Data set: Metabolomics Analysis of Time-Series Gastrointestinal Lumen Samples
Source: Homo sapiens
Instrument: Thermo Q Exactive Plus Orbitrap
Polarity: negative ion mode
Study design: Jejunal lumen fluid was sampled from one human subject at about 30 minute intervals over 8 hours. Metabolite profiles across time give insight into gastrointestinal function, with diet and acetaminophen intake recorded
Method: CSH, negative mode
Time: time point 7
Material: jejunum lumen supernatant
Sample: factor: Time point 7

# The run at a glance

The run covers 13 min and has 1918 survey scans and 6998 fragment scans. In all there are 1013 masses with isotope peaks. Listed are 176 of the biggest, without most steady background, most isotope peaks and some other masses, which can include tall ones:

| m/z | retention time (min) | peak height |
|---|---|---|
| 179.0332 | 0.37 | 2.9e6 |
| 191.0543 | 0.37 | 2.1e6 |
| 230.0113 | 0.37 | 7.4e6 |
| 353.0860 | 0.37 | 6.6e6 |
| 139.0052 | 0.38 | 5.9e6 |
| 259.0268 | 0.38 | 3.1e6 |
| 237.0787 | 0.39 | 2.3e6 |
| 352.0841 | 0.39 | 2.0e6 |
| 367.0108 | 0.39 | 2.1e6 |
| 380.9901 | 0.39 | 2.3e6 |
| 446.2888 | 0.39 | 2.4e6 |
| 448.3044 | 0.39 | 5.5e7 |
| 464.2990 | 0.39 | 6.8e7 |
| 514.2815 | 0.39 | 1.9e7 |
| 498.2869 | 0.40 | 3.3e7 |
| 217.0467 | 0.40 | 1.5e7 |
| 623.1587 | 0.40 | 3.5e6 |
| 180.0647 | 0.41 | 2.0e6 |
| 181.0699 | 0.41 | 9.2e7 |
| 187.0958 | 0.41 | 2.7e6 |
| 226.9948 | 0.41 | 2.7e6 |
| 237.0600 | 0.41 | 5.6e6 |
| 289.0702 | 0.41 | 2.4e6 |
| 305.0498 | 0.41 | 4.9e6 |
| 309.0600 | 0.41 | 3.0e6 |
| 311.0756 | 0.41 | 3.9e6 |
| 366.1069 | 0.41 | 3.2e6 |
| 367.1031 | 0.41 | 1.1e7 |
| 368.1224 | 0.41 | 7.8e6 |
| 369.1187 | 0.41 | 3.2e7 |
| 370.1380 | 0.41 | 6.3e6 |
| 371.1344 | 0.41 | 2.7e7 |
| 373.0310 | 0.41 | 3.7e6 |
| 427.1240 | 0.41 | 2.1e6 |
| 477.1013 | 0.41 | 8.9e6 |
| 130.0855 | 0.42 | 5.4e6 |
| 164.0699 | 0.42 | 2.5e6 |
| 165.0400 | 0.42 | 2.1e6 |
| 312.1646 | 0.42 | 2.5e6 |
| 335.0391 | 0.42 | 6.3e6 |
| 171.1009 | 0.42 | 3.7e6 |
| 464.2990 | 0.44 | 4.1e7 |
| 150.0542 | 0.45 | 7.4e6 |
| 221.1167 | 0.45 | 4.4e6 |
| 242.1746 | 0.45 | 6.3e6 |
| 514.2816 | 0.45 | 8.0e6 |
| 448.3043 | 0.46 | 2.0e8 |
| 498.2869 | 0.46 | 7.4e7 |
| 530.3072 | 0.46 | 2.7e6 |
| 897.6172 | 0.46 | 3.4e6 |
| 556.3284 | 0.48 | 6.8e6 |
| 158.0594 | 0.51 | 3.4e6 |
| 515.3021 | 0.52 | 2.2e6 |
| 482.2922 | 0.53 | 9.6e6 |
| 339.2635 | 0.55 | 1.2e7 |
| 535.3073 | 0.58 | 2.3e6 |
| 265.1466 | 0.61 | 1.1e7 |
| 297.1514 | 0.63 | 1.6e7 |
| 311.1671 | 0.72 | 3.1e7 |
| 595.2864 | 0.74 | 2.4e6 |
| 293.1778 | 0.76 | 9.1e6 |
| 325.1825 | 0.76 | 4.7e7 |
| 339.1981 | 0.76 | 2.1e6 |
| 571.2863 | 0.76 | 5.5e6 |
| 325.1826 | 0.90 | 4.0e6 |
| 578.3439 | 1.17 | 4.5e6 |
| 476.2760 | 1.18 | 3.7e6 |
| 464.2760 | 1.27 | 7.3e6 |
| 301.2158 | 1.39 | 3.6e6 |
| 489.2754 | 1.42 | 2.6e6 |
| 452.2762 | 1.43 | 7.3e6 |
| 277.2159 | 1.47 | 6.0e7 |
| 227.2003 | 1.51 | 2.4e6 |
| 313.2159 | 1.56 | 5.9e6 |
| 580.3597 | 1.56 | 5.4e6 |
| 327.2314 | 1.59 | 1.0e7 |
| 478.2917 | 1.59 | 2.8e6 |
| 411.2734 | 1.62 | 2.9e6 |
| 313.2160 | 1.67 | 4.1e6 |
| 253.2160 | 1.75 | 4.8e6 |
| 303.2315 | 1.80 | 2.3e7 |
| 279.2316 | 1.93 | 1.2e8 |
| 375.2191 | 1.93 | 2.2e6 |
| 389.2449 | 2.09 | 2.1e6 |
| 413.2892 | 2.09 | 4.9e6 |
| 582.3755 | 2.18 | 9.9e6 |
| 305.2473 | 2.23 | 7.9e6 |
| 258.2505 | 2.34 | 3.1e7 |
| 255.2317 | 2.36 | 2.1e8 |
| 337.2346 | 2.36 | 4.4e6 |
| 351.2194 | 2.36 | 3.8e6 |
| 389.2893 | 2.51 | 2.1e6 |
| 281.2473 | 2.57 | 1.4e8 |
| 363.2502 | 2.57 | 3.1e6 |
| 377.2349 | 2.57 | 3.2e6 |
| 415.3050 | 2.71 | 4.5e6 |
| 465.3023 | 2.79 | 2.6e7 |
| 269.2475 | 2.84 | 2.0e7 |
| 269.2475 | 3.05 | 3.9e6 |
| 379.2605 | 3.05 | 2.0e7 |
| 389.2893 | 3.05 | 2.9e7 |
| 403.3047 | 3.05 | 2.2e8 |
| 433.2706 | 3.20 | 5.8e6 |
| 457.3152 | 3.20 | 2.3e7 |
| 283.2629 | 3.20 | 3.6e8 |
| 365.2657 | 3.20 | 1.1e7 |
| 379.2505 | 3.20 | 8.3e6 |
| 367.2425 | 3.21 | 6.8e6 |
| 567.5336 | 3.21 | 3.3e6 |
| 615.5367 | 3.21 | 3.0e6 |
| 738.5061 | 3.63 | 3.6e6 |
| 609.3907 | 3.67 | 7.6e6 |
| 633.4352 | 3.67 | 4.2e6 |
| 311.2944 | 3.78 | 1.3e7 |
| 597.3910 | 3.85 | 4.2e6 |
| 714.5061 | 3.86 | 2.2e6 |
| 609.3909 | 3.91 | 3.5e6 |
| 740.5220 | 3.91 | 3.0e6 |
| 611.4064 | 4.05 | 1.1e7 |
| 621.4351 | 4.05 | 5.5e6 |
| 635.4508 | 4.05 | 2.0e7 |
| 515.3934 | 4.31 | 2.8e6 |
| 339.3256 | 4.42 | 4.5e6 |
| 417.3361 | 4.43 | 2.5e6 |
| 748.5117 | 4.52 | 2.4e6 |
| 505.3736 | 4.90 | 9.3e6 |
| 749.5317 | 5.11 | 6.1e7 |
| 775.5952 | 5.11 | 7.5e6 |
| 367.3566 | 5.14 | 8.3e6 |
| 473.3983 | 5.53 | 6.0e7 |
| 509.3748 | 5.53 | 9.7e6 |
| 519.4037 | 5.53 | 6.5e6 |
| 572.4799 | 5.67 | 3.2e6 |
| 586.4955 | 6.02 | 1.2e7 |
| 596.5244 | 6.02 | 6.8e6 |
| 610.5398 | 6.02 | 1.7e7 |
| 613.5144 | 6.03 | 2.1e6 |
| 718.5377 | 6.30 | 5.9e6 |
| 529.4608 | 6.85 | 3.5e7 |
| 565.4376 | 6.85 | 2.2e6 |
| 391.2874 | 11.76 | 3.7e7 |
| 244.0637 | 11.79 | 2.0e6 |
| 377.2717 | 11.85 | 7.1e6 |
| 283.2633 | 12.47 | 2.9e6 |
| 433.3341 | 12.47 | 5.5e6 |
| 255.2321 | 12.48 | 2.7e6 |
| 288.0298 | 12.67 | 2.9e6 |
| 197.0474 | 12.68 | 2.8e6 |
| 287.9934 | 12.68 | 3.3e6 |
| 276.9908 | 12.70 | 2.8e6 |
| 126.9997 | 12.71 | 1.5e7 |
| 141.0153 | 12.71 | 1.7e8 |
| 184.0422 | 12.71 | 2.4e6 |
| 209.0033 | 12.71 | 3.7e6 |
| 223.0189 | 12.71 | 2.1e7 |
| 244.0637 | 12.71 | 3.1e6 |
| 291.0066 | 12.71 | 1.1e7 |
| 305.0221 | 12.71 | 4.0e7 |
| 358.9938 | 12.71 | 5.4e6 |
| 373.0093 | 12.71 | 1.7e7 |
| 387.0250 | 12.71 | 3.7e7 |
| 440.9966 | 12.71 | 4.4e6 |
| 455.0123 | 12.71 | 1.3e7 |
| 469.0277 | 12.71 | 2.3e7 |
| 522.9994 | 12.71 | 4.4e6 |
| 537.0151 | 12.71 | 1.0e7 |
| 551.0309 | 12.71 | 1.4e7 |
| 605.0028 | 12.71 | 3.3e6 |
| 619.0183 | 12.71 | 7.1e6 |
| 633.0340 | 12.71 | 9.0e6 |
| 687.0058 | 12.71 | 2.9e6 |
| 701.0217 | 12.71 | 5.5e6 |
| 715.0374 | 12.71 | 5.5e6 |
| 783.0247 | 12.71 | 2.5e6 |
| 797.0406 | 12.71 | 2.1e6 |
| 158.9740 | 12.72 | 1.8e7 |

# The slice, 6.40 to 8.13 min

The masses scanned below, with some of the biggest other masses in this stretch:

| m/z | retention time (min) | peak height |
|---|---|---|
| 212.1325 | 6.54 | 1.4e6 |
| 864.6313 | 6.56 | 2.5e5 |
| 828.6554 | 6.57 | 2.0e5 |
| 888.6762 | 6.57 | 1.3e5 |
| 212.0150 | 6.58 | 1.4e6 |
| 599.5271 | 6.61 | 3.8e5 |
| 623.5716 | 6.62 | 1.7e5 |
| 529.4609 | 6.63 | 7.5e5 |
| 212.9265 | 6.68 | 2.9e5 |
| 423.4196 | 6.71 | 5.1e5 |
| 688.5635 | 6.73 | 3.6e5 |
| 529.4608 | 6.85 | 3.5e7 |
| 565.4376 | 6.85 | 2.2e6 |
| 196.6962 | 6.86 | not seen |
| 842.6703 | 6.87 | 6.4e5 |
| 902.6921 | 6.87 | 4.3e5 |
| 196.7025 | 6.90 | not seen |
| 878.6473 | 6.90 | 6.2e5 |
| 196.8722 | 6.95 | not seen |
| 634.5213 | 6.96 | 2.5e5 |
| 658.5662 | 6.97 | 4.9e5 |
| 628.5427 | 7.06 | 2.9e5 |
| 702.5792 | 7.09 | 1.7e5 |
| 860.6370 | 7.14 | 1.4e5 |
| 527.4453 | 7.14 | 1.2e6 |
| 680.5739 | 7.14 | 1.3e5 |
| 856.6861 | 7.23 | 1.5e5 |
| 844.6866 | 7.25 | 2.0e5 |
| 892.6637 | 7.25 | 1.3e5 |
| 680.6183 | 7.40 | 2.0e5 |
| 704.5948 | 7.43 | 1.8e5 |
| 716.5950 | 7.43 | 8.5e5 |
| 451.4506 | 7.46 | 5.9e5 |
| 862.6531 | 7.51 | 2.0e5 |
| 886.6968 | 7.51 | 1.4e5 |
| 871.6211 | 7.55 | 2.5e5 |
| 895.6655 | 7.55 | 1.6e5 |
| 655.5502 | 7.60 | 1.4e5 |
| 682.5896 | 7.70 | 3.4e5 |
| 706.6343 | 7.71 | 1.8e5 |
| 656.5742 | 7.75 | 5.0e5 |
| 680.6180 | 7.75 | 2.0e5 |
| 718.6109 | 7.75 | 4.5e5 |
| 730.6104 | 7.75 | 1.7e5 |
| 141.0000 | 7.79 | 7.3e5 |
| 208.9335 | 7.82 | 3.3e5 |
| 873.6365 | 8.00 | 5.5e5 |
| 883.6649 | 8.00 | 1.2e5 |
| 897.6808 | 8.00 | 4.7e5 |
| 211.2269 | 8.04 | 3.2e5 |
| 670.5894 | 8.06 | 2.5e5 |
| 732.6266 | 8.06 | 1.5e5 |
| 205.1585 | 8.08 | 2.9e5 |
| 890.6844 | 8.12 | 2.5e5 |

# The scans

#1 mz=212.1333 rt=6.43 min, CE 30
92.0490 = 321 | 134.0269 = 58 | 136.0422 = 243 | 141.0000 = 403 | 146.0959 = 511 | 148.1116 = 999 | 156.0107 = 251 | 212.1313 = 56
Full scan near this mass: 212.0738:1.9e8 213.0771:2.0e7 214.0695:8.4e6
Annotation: Unknown. The spectrum may be mixed.

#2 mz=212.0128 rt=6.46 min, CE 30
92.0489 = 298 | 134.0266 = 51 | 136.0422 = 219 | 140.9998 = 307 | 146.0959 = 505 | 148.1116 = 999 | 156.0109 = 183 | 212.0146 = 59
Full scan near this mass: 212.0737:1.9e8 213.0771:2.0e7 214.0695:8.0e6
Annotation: No confident match or formula. The spectrum may be mixed.

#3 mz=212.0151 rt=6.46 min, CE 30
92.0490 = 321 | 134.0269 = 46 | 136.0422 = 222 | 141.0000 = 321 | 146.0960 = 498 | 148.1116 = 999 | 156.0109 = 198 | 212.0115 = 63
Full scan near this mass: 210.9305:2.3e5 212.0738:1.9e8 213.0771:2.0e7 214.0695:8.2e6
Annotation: No annotation. The spectrum may be mixed.

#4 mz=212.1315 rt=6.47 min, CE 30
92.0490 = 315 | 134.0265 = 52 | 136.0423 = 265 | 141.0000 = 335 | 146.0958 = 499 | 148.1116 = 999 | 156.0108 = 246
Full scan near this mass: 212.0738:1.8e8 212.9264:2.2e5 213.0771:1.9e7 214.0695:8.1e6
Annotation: Not annotated. The spectrum may be mixed.

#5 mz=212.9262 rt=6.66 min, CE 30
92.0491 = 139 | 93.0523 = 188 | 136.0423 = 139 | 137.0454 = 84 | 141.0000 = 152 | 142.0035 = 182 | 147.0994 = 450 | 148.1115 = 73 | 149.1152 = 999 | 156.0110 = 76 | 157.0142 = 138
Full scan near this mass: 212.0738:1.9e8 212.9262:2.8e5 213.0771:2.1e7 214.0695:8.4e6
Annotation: Not annotated. The spectrum may be mixed.

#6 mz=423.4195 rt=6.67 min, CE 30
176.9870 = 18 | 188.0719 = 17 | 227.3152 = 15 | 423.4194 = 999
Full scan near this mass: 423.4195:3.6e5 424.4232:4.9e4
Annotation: The ion is C28H55O2-. This scan alone may not settle the call.

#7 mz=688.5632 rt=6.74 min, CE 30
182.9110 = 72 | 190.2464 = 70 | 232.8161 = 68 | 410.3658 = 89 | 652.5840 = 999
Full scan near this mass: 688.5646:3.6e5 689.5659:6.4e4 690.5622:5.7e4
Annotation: Likely inorganic or metal-containing ion. Estimated probability 0.65.

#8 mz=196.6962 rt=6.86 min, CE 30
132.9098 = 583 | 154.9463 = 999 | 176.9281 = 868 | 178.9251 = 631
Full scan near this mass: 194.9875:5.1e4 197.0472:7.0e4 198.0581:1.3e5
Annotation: Likely inorganic or metal-containing ion. Estimated probability 0.65.

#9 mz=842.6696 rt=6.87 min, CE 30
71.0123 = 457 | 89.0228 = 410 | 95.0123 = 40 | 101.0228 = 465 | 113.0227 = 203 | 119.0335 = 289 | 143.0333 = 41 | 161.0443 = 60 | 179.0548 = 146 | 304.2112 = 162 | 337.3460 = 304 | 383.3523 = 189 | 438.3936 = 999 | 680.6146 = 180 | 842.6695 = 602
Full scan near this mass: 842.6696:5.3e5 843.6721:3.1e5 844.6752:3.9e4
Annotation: [M-H]- of HexCer 42:1;O4, C48H93NO10. Estimated probability 0.92.
Assigned peaks:
m/z 842.6695 C48H92NO10- precursor
m/z 680.6146 C42H82NO5-
m/z 438.3936 C27H52NO3-
m/z 383.3523 C24H47O3-
m/z 337.3460 C23H45O-
m/z 304.2112 C15H30NO5-
m/z 179.0548 C6H11O6-
m/z 161.0443 C6H9O5-
m/z 143.0333 C6H7O4-
m/z 119.0335 C4H7O4-
m/z 101.0228 C4H5O3-

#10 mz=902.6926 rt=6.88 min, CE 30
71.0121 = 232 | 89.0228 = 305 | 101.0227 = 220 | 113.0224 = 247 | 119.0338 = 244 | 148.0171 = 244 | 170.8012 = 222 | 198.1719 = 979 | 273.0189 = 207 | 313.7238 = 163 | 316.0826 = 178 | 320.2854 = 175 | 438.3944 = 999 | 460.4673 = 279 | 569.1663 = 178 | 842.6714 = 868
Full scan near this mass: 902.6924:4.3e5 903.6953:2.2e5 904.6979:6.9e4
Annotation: Appears at about the same time as scan 9, and the two masses fit one molecule, C48H93NO10, as [M-H]- there and [M+CH3COO]- here. Likely the lipid HexCer 42:1;O4 (C48H93NO10, [M+CH3COO]-).

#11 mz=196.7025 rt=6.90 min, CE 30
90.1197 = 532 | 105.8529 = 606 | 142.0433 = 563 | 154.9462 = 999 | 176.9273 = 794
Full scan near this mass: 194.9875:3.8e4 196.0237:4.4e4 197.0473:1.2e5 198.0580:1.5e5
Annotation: Likely inorganic or metal-containing ion. Estimated probability 0.65.

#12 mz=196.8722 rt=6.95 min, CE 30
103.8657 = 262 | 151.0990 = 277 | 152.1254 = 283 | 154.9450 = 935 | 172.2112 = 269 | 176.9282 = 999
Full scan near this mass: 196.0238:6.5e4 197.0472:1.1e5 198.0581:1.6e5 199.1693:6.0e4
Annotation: Likely inorganic or metal-containing ion. Estimated probability 0.65.

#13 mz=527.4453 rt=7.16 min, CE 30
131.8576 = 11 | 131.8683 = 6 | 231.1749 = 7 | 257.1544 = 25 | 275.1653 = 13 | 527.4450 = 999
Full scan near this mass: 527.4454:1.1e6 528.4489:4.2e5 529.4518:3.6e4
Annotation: C35H59O3-; most likely C35H60O3 as [M-H]-. No structure assigned. Estimated probability 0.95.
Assigned peaks:
m/z 527.4450 C35H59O3- precursor
m/z 275.1653 C17H23O3-
m/z 257.1544 C17H21O2-
m/z 231.1749 C16H23O-
Candidates for C35H60O3 [M-H]-, with the chance of each:
CCCCCCCCCCCCCCCCCCOC(=O)C=Cc1cc(C(C)(C)C)c(O)c(C(C)(C)C)c1 45%
CCCCCCCCCCCCCCCCCCOC(=O)C=Cc1cc(C(C)(C)C)cc(C(C)(C)C)c1O 8%
octadecyl 2-(3,5-ditert-butyl-2-hydroxyphenyl)prop-2-enoate, C=C(C(=O)OCCCCCCCCCCCCCCCCCC)c1cc(C(C)(C)C)cc(C(C)(C)C)c1O 4%
none of these 43%

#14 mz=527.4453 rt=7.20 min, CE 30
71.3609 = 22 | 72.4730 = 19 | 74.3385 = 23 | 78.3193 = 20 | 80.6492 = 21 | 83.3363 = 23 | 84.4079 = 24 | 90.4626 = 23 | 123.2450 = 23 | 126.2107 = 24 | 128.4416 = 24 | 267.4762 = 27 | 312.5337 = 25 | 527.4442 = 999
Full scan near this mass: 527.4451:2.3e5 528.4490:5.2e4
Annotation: The ion is C35H59O3-. This scan alone may not settle the call.

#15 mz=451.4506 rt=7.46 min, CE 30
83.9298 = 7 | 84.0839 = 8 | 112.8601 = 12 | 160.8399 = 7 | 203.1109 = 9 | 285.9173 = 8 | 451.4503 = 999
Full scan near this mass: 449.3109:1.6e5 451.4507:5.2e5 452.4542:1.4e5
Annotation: Ion formula probably C30H59O2-. This scan alone may not settle the call.

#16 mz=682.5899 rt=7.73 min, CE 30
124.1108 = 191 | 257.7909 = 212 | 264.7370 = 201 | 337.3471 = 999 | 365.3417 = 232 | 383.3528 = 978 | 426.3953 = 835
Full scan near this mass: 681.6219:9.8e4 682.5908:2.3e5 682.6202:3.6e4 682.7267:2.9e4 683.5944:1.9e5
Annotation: Ranked ion formulas (unconfirmed): C42H81ClNO3- 0.09.

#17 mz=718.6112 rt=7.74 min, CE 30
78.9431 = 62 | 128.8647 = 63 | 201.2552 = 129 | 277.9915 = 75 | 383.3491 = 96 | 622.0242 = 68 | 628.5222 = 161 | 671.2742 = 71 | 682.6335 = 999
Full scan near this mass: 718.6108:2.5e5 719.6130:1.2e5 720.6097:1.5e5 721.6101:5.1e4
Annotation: Ranked ion formulas (unconfirmed): C42H85ClNO5- 0.08. Mass differences fit HCl to 682.6335.

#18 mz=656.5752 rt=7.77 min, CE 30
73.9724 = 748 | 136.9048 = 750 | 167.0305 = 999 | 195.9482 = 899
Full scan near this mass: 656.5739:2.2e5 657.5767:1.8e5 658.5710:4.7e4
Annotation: Likely inorganic or metal-containing ion. Estimated probability 0.65.

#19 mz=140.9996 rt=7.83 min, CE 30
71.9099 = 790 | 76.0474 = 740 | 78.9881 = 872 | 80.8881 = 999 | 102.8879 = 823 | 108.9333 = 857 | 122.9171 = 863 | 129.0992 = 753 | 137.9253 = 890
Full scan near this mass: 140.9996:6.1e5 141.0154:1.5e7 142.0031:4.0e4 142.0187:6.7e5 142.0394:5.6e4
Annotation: Likely inorganic or metal-containing ion. Estimated probability 0.65. The spectrum may be mixed.

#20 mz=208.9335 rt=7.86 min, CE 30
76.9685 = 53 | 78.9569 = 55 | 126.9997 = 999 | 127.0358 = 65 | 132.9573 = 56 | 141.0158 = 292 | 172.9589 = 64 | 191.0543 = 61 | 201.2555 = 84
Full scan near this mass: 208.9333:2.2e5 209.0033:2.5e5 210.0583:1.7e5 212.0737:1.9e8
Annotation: Reads as magnesium adduct ion (MgC3H2O7Cl-). Estimated probability 0.50. The spectrum may be mixed.

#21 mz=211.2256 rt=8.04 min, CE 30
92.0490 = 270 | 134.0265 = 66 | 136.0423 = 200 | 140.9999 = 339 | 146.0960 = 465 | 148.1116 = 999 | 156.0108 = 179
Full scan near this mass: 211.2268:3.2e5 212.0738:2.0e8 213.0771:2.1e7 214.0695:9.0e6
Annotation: No confident match or formula.

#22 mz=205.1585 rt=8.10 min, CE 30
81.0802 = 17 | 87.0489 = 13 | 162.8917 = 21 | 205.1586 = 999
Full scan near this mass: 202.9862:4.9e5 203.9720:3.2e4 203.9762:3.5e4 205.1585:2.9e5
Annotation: Ion formula probably C14H21O-.

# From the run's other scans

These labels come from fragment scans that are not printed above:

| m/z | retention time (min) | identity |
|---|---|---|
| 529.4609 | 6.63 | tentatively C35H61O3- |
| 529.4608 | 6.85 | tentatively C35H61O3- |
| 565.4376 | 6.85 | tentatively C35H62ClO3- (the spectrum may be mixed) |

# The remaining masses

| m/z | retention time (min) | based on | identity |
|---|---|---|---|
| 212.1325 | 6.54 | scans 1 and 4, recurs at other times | unknown (perhaps background, or a peak's tail) |
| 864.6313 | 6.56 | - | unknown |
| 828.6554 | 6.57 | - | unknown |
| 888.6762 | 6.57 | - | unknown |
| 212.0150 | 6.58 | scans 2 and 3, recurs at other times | unknown (perhaps background, or a peak's tail) |
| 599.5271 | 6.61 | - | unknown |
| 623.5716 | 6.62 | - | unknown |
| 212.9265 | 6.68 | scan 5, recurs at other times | unknown (perhaps background, or a peak's tail) |
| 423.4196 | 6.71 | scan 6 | probably C28H55O2- |
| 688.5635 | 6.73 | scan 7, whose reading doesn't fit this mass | unknown |
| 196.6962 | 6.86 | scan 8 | probably an inorganic or metal-containing ion (not in the survey scan, so doubtful) |
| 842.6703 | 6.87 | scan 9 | HexCer 42:1;O4, C48H93NO10 [M-H]- |
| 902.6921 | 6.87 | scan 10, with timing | probably [M+CH3COO]- of the molecule that gives 842.6703 (HexCer 42:1;O4) |
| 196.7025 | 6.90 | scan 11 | probably an inorganic or metal-containing ion (not in the survey scan, so doubtful) |
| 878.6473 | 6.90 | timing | probably [M+Cl]- of the molecule that gives 842.6703 (HexCer 42:1;O4) |
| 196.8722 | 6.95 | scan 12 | probably an inorganic or metal-containing ion (not in the survey scan, so doubtful) |
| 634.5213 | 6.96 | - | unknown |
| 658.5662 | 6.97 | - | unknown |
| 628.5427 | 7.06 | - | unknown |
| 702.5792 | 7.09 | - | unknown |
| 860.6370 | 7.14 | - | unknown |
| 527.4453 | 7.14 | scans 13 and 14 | probably C35H60O3 [M-H]- |
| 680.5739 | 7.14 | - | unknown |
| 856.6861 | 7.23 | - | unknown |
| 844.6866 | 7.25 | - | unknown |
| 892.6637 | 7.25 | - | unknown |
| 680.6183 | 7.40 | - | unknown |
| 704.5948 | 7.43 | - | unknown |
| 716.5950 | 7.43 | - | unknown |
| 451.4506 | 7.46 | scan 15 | tentatively C30H59O2- |
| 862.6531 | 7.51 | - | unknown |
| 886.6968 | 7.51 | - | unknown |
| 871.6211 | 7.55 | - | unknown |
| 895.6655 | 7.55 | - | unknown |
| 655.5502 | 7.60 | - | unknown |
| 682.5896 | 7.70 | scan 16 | unknown |
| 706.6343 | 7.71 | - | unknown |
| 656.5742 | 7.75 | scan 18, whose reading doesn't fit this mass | unknown |
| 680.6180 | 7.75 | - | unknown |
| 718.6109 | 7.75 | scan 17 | unknown |
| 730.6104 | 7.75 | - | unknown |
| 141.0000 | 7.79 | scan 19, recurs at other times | probably an inorganic or metal-containing ion (perhaps background, or a peak's tail) |
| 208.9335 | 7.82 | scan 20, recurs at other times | probably a magnesium adduct ion (perhaps background, or a peak's tail) |
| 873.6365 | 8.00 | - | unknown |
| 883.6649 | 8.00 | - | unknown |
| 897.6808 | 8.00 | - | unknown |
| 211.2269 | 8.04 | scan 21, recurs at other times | unknown (perhaps background, or a peak's tail) |
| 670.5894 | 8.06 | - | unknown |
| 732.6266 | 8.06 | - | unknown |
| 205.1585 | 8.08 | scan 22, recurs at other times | tentatively C14H21O- (perhaps background, or a peak's tail) |
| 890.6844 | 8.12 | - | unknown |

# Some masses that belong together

- At 6.87 min, 3 masses probably come from one molecule, HexCer 42:1;O4 (C48H93NO10): 842.6703 [M-H]-, 902.6921 [M+CH3COO]- and 878.6473 [M+Cl]-.